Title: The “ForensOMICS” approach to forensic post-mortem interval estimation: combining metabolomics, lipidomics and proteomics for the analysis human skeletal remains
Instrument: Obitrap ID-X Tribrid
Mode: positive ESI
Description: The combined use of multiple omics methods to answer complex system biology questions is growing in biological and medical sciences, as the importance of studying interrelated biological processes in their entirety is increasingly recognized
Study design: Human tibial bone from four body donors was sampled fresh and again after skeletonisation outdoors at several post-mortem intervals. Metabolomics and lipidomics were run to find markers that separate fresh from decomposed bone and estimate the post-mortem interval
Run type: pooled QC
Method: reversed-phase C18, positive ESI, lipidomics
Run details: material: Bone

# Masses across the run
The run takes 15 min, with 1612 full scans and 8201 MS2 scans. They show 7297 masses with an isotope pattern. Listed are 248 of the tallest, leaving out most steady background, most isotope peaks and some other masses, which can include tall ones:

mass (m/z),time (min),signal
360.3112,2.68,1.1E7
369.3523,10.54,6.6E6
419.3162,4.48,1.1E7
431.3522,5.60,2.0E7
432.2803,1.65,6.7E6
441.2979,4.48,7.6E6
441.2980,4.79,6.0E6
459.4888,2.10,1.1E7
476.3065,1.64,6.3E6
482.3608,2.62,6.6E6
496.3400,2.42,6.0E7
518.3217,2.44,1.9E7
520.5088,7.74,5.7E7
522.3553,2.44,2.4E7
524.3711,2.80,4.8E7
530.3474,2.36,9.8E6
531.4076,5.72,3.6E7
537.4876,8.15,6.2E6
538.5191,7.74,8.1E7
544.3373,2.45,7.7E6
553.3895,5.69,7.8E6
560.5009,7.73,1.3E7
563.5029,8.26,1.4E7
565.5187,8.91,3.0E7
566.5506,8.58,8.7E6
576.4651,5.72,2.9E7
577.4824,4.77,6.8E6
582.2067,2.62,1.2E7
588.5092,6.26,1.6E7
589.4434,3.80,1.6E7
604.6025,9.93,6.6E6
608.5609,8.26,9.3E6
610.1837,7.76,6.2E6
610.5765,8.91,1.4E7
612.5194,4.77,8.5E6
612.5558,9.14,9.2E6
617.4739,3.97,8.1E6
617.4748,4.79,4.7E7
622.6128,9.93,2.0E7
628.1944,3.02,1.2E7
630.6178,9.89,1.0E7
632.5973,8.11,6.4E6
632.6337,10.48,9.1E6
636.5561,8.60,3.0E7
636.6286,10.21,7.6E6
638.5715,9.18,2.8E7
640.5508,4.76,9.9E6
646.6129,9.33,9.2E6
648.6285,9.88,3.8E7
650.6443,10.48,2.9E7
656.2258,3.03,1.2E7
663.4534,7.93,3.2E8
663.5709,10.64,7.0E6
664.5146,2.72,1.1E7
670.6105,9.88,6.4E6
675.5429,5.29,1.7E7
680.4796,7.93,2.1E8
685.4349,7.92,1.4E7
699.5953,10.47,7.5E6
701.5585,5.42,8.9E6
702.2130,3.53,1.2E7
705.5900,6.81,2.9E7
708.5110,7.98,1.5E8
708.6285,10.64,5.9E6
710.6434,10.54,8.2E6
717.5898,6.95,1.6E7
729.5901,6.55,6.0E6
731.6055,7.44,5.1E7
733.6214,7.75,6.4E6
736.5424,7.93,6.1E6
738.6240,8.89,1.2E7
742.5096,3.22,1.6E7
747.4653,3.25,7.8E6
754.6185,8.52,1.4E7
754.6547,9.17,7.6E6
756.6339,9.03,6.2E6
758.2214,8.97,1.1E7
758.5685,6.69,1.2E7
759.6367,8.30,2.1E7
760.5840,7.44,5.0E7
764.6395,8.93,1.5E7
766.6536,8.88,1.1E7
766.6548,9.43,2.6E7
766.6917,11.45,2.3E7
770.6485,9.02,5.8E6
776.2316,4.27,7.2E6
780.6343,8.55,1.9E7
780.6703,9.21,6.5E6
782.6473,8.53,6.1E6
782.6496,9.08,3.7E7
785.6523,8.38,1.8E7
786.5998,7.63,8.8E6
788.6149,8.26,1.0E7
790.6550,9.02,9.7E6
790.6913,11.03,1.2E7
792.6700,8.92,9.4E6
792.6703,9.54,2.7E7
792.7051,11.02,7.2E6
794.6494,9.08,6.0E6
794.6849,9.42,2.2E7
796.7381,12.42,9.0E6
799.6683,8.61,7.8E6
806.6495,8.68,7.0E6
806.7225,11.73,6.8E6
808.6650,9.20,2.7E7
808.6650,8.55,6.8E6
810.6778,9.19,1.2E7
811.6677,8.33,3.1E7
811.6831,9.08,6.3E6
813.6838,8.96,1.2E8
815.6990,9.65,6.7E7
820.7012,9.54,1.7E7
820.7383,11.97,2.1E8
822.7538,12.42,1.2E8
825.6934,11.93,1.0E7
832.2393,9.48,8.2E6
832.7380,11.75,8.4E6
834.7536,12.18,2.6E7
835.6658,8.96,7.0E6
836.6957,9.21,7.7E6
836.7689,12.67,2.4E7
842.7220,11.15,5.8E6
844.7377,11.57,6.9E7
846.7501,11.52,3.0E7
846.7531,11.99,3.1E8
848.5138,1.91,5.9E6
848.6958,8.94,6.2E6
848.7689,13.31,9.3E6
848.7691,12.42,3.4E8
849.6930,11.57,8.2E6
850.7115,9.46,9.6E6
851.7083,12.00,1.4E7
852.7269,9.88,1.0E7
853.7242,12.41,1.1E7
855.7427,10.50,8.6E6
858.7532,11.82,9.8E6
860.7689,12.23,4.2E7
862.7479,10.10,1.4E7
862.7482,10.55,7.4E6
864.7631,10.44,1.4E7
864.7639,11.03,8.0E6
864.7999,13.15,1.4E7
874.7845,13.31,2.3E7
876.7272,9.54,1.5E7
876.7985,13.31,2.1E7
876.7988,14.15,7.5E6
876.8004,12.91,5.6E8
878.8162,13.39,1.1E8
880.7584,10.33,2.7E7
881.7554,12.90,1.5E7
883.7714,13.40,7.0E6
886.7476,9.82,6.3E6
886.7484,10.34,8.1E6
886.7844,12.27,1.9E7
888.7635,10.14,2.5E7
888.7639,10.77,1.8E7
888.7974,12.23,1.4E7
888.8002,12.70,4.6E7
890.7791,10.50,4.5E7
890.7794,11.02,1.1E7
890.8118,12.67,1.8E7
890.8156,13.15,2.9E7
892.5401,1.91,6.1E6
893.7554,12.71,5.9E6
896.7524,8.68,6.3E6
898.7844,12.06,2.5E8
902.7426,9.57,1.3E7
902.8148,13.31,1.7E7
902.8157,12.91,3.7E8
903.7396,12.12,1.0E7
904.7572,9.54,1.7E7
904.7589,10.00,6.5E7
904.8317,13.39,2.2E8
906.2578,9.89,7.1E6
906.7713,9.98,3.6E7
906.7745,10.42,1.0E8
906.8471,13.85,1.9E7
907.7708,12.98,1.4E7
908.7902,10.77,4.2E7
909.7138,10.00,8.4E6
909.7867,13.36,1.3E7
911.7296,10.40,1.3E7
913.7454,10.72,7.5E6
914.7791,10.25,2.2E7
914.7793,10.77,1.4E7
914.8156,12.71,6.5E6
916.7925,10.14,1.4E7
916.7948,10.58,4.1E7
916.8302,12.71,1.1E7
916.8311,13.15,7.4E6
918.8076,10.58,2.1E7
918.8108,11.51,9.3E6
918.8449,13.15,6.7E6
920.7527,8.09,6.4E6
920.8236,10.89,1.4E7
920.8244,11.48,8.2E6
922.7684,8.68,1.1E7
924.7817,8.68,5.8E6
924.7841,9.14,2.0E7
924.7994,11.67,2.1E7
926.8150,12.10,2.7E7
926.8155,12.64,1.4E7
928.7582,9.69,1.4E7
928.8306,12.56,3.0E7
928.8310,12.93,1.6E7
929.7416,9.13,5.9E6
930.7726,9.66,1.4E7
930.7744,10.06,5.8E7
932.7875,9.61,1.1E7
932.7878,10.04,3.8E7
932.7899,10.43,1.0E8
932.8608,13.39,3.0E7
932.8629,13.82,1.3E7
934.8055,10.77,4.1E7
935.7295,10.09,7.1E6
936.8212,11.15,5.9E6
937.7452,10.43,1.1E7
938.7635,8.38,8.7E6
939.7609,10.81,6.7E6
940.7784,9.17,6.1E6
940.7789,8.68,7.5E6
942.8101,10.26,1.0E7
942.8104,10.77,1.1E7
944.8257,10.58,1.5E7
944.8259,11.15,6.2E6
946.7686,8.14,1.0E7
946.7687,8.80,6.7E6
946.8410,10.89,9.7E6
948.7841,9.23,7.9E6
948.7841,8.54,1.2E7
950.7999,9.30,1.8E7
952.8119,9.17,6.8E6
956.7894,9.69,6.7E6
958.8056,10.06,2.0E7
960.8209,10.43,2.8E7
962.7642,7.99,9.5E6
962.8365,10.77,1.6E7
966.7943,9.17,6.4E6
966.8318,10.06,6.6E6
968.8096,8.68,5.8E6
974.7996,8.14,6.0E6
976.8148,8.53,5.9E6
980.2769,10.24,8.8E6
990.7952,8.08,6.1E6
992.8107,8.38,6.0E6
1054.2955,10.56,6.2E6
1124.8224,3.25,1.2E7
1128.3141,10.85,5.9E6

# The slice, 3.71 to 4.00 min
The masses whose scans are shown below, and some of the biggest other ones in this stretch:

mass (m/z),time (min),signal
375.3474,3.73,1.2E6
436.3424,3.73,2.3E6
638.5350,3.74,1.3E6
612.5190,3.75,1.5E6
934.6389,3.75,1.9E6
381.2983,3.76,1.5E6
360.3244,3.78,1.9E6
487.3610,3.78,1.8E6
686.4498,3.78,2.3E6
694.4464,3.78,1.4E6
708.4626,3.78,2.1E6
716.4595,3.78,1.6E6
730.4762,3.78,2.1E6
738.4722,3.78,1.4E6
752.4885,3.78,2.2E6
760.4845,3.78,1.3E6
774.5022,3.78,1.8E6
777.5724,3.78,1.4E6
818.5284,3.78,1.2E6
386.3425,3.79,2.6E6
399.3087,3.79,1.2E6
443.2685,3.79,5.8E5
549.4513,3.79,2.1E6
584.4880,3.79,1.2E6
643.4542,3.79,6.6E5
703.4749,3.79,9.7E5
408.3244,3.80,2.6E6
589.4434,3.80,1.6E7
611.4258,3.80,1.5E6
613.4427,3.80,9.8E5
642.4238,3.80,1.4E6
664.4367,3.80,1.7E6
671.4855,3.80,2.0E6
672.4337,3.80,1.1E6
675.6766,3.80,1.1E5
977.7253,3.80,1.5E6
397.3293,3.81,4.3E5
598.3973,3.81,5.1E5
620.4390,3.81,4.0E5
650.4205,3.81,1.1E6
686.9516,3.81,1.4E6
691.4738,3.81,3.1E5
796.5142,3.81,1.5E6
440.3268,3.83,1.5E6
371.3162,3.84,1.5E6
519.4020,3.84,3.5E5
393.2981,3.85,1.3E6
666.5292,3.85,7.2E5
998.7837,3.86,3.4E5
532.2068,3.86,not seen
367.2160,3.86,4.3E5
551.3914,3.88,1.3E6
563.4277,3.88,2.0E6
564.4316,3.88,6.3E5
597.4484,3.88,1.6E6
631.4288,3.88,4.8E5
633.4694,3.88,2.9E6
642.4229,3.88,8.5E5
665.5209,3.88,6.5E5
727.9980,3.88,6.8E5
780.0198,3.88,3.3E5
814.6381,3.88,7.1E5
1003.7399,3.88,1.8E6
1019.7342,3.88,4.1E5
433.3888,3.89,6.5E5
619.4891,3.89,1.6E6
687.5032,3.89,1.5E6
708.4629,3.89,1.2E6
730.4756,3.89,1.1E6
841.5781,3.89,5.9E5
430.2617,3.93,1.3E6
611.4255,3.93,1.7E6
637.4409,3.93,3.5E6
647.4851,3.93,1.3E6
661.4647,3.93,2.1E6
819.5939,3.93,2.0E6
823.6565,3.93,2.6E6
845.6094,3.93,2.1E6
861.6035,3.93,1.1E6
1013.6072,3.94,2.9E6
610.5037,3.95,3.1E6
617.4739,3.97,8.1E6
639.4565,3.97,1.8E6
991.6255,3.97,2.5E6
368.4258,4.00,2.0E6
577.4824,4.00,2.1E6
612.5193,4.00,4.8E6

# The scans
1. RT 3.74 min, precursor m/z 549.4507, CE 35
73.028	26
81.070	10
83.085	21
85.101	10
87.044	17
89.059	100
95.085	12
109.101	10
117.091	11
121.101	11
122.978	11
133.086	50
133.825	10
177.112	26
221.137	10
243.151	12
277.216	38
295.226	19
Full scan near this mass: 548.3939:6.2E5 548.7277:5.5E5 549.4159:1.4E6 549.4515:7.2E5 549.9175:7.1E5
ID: Fragments with one fitting formula: 121.101 C9H13+, 117.091 C6H13O2+, 109.101 C8H13+, 95.085 C7H11+, 89.059 C4H9O2+, 87.044 C4H7O2+, 85.101 C6H13+, 83.085 C6H11+, 81.070 C6H9+, 73.028 C3H5O2+. Commonly read as 89.059 (polyethylene glycol unit), though other structures fit. The spectrum may be mixed.

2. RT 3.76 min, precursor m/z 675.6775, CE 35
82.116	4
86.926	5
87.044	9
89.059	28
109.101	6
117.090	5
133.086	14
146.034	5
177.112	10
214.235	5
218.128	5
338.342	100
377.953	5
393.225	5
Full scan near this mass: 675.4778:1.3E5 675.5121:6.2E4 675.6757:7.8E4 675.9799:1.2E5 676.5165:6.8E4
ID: Possibly a dimer of the ion at 338.342. Fragments with one fitting formula: 109.101 C8H13+, 89.059 C4H9O2+, 87.044 C4H7O2+. Commonly read as 89.059 (polyethylene glycol unit), though other structures fit. The spectrum may be mixed.

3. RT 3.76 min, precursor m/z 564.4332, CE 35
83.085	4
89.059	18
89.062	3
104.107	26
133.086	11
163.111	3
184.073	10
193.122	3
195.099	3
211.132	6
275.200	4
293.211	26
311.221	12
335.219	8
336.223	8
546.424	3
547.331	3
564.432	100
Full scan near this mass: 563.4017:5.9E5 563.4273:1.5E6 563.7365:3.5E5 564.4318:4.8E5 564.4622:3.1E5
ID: Fragments with one fitting formula: 163.111 C11H15O+, 104.107 C5H14NO+, 89.059 C4H9O2+, 83.085 C6H11+. Commonly read as 104.107 (choline), 89.059 (polyethylene glycol unit), though other structures fit. The spectrum may be mixed.

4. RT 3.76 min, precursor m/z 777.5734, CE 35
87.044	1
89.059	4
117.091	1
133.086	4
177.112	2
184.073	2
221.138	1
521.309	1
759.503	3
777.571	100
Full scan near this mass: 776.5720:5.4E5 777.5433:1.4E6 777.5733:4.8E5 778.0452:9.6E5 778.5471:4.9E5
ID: Fragments with one fitting formula: 117.091 C6H13O2+, 89.059 C4H9O2+, 87.044 C4H7O2+. Commonly read as 89.059 (polyethylene glycol unit), though other structures fit. The spectrum may be mixed.

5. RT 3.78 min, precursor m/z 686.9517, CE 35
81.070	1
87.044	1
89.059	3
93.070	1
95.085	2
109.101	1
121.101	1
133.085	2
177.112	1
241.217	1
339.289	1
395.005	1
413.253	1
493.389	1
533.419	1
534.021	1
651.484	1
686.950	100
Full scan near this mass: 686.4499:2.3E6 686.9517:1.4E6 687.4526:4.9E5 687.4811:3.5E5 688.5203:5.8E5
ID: Fragments with one fitting formula: 121.101 C9H13+, 109.101 C8H13+, 95.085 C7H11+, 93.070 C7H9+, 89.059 C4H9O2+, 87.044 C4H7O2+, 81.070 C6H9+. Commonly read as 89.059 (polyethylene glycol unit), though other structures fit. The spectrum may be mixed.

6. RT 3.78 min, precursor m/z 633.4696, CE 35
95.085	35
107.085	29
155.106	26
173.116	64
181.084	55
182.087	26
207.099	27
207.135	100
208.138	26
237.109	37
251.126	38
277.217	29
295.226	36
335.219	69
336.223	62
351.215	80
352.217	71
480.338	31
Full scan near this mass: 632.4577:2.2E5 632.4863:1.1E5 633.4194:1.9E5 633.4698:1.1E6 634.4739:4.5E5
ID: Ion formula C36H66NaO7+; adduct and structure open. Another ion of the same compound would help confirm this. (p = 0.93).
Annotated peaks: 335.219 = C18H32NaO4+; 295.226 = C18H31O3+; 251.126 = C12H20NaO4+; 237.109 = C11H18NaO4+; 207.135 = C11H20NaO2+; 207.099 = C10H16NaO3+; 181.084 = C8H14NaO3+; 173.116 = C9H17O3+; 155.106 = C9H15O2+; 107.085 = C8H11+; 95.085 = C7H11+

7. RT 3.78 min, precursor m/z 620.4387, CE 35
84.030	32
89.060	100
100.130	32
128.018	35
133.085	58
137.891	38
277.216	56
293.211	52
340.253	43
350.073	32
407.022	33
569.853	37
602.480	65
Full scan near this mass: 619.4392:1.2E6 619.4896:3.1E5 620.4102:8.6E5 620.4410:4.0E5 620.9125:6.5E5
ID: Ion formula C32H62NO10+; adduct and structure open. This scan alone may not settle the call. The spectrum may be mixed.

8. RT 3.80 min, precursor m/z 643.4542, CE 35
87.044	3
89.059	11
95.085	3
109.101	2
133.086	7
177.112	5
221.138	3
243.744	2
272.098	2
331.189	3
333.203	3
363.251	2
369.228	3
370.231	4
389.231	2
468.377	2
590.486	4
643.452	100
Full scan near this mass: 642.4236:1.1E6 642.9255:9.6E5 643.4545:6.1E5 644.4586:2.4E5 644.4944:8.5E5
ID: Ion formula probably C37H64NaO7+. Another ion of the same compound would help confirm this. (p = 0.69) The spectrum may be mixed.
Annotated peaks: 643.452 = C37H64NaO7+ precursor; 389.231 = C23H33O5+; 333.203 = C18H30NaO4+; 331.189 = C20H27O4+; 109.101 = C8H13+; 95.085 = C7H11+; 87.044 = C4H7O2+

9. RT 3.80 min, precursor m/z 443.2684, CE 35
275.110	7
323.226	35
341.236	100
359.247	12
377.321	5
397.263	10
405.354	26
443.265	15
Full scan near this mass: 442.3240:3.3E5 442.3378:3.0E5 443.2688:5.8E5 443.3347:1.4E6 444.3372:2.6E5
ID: Formula candidates: C21H39N4O4S+ 0.21. The spectrum may be mixed.

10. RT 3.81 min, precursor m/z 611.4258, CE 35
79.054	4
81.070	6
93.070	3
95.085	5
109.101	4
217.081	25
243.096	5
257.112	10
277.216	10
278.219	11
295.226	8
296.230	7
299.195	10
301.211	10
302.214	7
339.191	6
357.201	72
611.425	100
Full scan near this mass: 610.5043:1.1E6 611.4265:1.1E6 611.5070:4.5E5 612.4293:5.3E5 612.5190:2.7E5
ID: Fragments with one fitting formula: 109.101 C8H13+, 95.085 C7H11+, 81.070 C6H9+, 79.054 C6H7+.

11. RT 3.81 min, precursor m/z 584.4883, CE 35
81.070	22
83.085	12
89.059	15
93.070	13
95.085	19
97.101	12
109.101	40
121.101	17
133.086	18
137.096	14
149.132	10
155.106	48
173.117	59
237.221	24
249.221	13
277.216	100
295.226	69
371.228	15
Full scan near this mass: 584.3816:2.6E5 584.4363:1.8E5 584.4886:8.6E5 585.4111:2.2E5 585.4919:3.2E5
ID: Ion formula probably C34H66NO6+. (p = 0.54).
Annotated peaks: 295.226 = C18H31O3+; 277.216 = C18H29O2+; 249.221 = C17H29O+; 237.221 = C16H29O+; 173.117 = C9H17O3+; 155.106 = C9H15O2+; 149.132 = C11H17+; 137.096 = C9H13O+; 121.101 = C9H13+; 109.101 = C8H13+; 97.101 = C7H13+; 95.085 = C7H11+; 93.070 = C7H9+; 83.085 = C6H11+; 81.070 = C6H9+

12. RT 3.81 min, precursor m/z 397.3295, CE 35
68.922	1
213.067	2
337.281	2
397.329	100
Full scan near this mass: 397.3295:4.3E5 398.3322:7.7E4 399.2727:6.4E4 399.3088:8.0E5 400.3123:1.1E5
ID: Ion formula probably C22H46NaO4+. Another ion of the same compound would help confirm this.

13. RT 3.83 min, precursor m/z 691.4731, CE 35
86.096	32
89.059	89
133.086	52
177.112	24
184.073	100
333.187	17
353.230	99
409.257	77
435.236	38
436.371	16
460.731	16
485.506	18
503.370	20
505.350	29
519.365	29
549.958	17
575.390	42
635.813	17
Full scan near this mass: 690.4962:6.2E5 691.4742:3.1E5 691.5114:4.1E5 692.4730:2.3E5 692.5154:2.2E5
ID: Fragments with one fitting formula: 89.059 C4H9O2+, 86.096 C5H12N+. Commonly read as 89.059 (polyethylene glycol unit), though other structures fit. The spectrum may be mixed.

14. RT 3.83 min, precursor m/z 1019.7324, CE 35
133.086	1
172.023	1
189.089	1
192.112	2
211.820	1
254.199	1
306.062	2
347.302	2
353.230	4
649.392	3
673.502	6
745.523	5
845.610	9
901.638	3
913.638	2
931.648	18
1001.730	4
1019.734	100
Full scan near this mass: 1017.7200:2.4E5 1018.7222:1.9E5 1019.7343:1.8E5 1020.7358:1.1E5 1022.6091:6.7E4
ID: Ion formula probably C58H105N2O8P2+. Another ion of the same compound would help confirm this.

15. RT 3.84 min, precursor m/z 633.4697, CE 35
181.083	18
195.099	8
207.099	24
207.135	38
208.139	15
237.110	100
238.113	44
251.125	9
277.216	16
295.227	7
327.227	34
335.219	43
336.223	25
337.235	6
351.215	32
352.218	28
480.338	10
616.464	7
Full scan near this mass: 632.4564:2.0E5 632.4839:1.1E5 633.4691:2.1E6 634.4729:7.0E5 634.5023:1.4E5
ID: Ion formula probably C36H66NaO7+. (p = 0.66).
Candidates for C36H66O7 [M+Na]+, with the chance of each: CCCCCC=CCC(O)C(O)CCCCCCCC(=O)OOC(=O)CCCCCCCC=CCC(O)CCCCCC (in silico), p=0.11; CCCCCCC(O)CC=CCCCCCCCC(=O)OOOC(=O)CCCCCCCC=CCC(O)CCCCCC, p=0.10; not listed, p=0.79
Annotated peaks: 337.235 = C18H34NaO4+; 335.219 = C18H32NaO4+; 295.227 = C18H31O3+; 277.216 = C18H29O2+; 251.125 = C12H20NaO4+; 237.110 = C11H18NaO4+; 207.135 = C11H20NaO2+; 207.099 = C10H16NaO3+; 195.099 = C9H16NaO3+; 181.083 = C8H14NaO3+

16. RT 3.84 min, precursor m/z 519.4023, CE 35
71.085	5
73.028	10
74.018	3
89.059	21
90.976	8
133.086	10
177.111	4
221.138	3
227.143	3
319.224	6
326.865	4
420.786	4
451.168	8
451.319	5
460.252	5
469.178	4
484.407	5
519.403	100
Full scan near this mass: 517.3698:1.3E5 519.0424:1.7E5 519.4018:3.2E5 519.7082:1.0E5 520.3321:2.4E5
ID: Fragments with one fitting formula: 89.059 C4H9O2+, 73.028 C3H5O2+, 71.085 C5H11+. Commonly read as 89.059 (polyethylene glycol unit), though other structures fit.

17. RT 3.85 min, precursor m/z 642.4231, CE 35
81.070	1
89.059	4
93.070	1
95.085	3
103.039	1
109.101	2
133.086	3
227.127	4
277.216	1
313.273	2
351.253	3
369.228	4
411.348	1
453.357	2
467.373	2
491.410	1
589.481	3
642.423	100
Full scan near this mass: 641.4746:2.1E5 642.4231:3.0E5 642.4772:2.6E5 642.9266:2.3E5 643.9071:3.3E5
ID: Fragments with one fitting formula: 109.101 C8H13+, 103.039 C4H7O3+, 95.085 C7H11+, 93.070 C7H9+, 89.059 C4H9O2+, 81.070 C6H9+. Commonly read as 89.059 (polyethylene glycol unit), though other structures fit. The spectrum may be mixed.

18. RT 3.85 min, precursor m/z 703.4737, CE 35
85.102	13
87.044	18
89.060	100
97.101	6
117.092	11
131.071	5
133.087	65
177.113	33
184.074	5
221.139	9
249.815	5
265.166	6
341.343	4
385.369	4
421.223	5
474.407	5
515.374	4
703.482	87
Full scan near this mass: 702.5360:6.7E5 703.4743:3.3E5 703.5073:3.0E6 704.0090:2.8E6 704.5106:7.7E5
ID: Fragments with one fitting formula: 97.101 C7H13+, 89.060 C4H9O2+, 87.044 C4H7O2+, 85.102 C6H13+. Commonly read as 89.060 (polyethylene glycol unit), though other structures fit. The spectrum may be mixed.

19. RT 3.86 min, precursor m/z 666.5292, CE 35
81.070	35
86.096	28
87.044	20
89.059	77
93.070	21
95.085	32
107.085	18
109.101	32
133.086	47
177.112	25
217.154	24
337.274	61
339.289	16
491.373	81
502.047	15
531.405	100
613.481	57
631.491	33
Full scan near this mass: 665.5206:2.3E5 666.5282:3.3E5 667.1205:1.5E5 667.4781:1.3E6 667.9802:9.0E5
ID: Ion formula probably C39H72NO7+. This scan alone may not settle the call. (p = 0.69).
Candidates for C39H68O7 [M+NH4]+, with the chance of each: Uvaricin, CCCCCCCCCCC(OC(C)=O)C1CCC(C2CCC(C(O)CCCCCCCCCCCCC3=CC(C)OC3=O)O2)O1, p=0.20; not listed, p=0.80
Annotated peaks: 631.491 = C39H67O6+; 613.481 = C39H65O5+; 491.373 = C30H51O5+; 339.289 = C21H39O3+; 337.274 = C21H37O3+; 109.101 = C8H13+; 107.085 = C8H11+; 95.085 = C7H11+; 93.070 = C7H9+; 87.044 = C4H7O2+; 86.096 = C5H12N+; 81.070 = C6H9+

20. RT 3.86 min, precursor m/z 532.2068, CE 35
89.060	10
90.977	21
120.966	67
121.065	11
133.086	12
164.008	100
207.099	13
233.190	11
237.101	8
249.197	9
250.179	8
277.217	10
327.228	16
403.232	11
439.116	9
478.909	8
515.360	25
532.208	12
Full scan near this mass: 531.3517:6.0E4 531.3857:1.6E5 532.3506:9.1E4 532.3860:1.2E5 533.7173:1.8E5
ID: Fragments with one fitting formula: 121.065 C8H9O+, 89.060 C4H9O2+.

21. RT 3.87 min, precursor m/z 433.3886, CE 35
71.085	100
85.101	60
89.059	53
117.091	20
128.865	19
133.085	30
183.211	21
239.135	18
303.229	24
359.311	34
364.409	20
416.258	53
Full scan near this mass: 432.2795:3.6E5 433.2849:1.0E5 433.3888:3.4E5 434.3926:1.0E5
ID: Ion formula probably C25H53O5+. This scan alone may not settle the call. (p = 0.72).
Candidates for C25H52O5 [M+H]+, with the chance of each: 2-[2-[2-(2-heptadecoxyethoxy)ethoxy]ethoxy]ethanol, CCCCCCCCCCCCCCCCCOCCOCCOCCOCCO, p=0.11; 1-[2-[2-[2-(2-pentoxyethoxy)ethoxy]ethoxy]ethoxy]dodecane, CCCCCCCCCCCCOCCOCCOCCOCCOCCCCC, p=0.04; not listed, p=0.85
Annotated peaks: 183.211 = C13H27+; 117.091 = C6H13O2+; 85.101 = C6H13+; 71.085 = C5H11+

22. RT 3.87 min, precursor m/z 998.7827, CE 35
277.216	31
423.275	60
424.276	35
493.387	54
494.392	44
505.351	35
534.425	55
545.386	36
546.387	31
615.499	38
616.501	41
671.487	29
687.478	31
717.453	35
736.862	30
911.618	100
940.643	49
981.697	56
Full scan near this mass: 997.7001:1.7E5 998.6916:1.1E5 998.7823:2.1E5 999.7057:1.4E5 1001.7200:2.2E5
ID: Not annotated.

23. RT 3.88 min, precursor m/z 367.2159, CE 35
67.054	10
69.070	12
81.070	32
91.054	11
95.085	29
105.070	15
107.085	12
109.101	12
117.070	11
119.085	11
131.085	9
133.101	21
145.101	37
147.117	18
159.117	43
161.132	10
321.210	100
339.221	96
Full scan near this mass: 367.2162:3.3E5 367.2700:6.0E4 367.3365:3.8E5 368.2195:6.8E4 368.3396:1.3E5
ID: Mass differences fit CO to 339.221, CH2O2 to 321.210. Formula candidates: C18H31N4O2S+ 0.70. The first would be C18H30N4O2S as [M+H]+. If C18H31N4O2S+: assigned product ions: 339.221 C17H31N4OS+, 321.210 C17H29N4S+, 161.132 C12H17+, 159.117 C12H15+, 147.117 C11H15+, 145.101 C11H13+, 131.085 C10H11+, 119.085 C9H11+, 117.070 C9H9+, 109.101 C8H13+, 107.085 C8H11+, 105.070 C8H9+, 95.085 C7H11+, 91.054 C7H7+, 81.070 C6H9+, 69.070 C5H9+, 67.054 C5H7+. The spectrum may be mixed.

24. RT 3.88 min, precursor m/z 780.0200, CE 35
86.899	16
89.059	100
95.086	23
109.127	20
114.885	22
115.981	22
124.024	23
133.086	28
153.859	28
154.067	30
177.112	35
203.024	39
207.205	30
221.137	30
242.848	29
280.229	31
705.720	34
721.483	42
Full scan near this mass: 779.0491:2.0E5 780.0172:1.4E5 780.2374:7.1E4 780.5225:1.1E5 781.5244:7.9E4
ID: Fragments with one fitting formula: 95.086 C7H11+, 89.059 C4H9O2+. Commonly read as 89.059 (polyethylene glycol unit), though other structures fit. The spectrum may be mixed.

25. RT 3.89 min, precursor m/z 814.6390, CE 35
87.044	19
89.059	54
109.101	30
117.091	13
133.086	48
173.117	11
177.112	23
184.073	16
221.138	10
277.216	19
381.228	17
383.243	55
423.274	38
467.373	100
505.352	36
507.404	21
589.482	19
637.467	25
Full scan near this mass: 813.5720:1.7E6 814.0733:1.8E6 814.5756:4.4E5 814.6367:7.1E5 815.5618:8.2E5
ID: Fragments with one fitting formula: 173.117 C9H17O3+, 117.091 C6H13O2+, 109.101 C8H13+, 89.059 C4H9O2+, 87.044 C4H7O2+. Commonly read as 89.059 (polyethylene glycol unit), though other structures fit. The spectrum may be mixed.

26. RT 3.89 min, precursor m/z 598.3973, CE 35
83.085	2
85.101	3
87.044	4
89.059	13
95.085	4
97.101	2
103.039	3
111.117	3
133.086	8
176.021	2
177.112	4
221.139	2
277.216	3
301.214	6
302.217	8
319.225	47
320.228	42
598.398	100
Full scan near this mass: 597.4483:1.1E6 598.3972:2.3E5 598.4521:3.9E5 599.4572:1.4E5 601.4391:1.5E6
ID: Fragments with one fitting formula: 111.117 C8H15+, 103.039 C4H7O3+, 97.101 C7H13+, 95.085 C7H11+, 89.059 C4H9O2+, 87.044 C4H7O2+, 85.101 C6H13+, 83.085 C6H11+. Commonly read as 89.059 (polyethylene glycol unit), though other structures fit. The spectrum may be mixed.

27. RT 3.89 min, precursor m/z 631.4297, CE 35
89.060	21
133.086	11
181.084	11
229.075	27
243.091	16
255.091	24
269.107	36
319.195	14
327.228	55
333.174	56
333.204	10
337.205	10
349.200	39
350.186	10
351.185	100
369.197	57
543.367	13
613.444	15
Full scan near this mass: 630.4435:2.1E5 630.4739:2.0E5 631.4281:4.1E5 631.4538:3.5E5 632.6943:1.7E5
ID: Fragments with one fitting formula: 89.060 C4H9O2+. Commonly read as 89.060 (polyethylene glycol unit), though other structures fit.

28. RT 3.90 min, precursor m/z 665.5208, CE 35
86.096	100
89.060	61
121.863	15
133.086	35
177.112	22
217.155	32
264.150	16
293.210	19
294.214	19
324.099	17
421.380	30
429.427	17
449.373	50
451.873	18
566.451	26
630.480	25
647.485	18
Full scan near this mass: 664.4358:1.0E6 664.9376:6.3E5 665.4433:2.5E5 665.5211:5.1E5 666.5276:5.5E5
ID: Fragments with one fitting formula: 89.060 C4H9O2+, 86.096 C5H12N+. Commonly read as 89.060 (polyethylene glycol unit), 86.096 (leucine or isoleucine immonium), though other structures fit. The spectrum may be mixed.

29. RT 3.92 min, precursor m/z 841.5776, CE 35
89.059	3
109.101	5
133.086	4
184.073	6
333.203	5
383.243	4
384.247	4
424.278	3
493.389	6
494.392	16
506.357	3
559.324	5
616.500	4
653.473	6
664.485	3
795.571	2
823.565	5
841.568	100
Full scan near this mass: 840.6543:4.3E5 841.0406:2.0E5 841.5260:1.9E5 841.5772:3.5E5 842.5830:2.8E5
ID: Mass differences fit H2O to 823.565. Fragments with one fitting formula: 109.101 C8H13+, 89.059 C4H9O2+. Commonly read as 89.059 (polyethylene glycol unit), though other structures fit. The spectrum may be mixed.

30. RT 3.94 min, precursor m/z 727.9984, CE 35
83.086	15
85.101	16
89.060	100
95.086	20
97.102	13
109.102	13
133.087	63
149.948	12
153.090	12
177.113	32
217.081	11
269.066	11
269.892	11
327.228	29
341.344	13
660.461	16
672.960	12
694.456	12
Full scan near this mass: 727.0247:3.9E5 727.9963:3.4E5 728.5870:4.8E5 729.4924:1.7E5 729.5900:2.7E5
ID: Fragments with one fitting formula: 109.102 C8H13+, 97.102 C7H13+, 95.086 C7H11+, 89.060 C4H9O2+, 85.101 C6H13+, 83.086 C6H11+. Commonly read as 89.060 (polyethylene glycol unit), though other structures fit. The spectrum may be mixed.

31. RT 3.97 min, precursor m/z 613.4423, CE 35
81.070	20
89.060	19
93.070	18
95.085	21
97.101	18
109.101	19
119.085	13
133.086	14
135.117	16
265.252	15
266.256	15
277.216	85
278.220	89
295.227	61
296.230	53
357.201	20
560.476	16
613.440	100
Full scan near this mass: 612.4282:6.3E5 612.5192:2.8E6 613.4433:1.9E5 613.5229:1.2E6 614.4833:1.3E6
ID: Fragments with one fitting formula: 135.117 C10H15+, 119.085 C9H11+, 109.101 C8H13+, 97.101 C7H13+, 95.085 C7H11+, 93.070 C7H9+, 89.060 C4H9O2+, 81.070 C6H9+. Commonly read as 89.060 (polyethylene glycol unit), though other structures fit. The spectrum may be mixed.

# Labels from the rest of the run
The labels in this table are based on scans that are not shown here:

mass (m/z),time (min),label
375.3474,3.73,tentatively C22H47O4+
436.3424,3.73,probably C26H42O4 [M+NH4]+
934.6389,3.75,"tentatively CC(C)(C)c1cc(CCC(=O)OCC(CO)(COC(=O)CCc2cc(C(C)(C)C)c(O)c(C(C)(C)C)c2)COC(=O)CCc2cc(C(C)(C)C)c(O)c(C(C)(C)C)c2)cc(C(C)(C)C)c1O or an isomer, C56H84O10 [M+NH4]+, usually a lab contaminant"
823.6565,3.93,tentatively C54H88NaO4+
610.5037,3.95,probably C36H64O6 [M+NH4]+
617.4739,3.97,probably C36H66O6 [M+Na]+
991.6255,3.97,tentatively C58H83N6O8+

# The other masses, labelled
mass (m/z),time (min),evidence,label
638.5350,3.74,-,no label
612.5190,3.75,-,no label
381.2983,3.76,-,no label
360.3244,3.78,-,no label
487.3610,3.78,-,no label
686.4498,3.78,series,"probably a PEG-type polymer or detergent, in a series with steps of C2H4O"
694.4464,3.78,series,"probably a PEG-type polymer or detergent, in a series with steps of C2H4O"
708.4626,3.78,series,"probably a PEG-type polymer or detergent, in a series with steps of C2H4O"
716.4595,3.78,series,"probably a PEG-type polymer or detergent, in a series with steps of C2H4O"
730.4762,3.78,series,"probably a PEG-type polymer or detergent, in a series with steps of C2H4O"
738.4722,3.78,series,"probably a PEG-type polymer or detergent, in a series with steps of C2H4O"
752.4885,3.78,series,"probably a PEG-type polymer or detergent, in a series with steps of C2H4O"
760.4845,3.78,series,"probably a PEG-type polymer or detergent, in a series with steps of C2H4O"
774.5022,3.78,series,"probably a PEG-type polymer or detergent, in a series with steps of C2H4O"
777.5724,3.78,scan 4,no label
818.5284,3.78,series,"probably a PEG-type polymer or detergent, in a series with steps of C2H4O"
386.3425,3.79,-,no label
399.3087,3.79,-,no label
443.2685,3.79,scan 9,no label
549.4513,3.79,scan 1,no label
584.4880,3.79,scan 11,"tentatively C34H66NO6+, which with 589.4434 and 611.4258 fits [M+NH4]+ of C34H62O6"
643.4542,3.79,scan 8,tentatively C37H64NaO7+ (the spectrum may be mixed)
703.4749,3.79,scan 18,no label
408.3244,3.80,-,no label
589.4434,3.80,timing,probably [M+Na]+ of the molecule that gives 584.4880 (tentatively C34H62O6)
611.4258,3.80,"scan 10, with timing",probably [M+2Na-H]+ of the molecule that gives 584.4880 (tentatively C34H62O6)
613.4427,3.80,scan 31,no label
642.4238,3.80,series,"probably a PEG-type polymer or detergent, in a series with steps of C2H4O"
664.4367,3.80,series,"probably a PEG-type polymer or detergent, in a series with steps of C2H4O"
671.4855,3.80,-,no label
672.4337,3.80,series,"probably a PEG-type polymer or detergent, in a series with steps of C2H4O"
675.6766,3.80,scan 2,no label
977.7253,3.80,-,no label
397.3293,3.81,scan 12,tentatively C22H46NaO4+
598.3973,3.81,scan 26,no label
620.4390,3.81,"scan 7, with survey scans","probably an isotope peak of 619.4390, and not the ion that its scan alone suggests"
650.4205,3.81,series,"probably a PEG-type polymer or detergent, in a series with steps of C2H4O"
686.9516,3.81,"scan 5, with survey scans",probably an isotope peak of 686.4498
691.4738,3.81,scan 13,no label
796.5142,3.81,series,"probably a PEG-type polymer or detergent, in a series with steps of C2H4O"
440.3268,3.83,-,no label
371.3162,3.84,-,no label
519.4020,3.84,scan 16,no label
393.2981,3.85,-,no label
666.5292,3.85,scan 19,tentatively C39H72NO7+
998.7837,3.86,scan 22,no label
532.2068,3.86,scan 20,no label
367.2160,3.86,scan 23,no label
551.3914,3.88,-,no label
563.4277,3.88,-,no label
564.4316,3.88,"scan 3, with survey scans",probably an isotope peak of 563.4277
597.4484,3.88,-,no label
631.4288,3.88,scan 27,no label
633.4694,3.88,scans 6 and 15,probably C36H66NaO7+
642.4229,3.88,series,"probably a PEG-type polymer or detergent, in a series with steps of C2H4O"
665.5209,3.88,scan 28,no label
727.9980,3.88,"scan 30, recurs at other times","no label (perhaps background, or a peak's tail)"
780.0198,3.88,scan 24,no label
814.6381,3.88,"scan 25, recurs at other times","no label (perhaps background, or a peak's tail)"
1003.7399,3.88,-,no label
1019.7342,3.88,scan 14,tentatively C58H105N2O8P2+
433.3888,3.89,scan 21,tentatively C25H53O5+
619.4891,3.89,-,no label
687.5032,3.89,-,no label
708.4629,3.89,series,"probably a PEG-type polymer or detergent, in a series with steps of C2H4O"
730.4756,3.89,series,"probably a PEG-type polymer or detergent, in a series with steps of C2H4O"
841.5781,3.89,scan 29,no label
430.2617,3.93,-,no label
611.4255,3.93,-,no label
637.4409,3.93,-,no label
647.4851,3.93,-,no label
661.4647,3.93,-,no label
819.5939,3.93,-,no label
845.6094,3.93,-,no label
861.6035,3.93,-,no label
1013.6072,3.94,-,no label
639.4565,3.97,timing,probably [M+2Na-H]+ of the molecule that gives 617.4739 (C36H66O6)
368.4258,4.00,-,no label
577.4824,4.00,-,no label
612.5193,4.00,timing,probably [M+NH4]+ of the molecule that gives 617.4739 (C36H66O6)

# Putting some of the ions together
- At 3.79 min, 3 masses probably come from one molecule, C34H62O6: 584.4880 [M+NH4]+, 589.4434 [M+Na]+ and 611.4258 [M+2Na-H]+.
- At 3.97 min, 3 masses probably come from one molecule, C36H66O6: 617.4739 [M+Na]+, 612.5193 [M+NH4]+ and 639.4565 [M+2Na-H]+.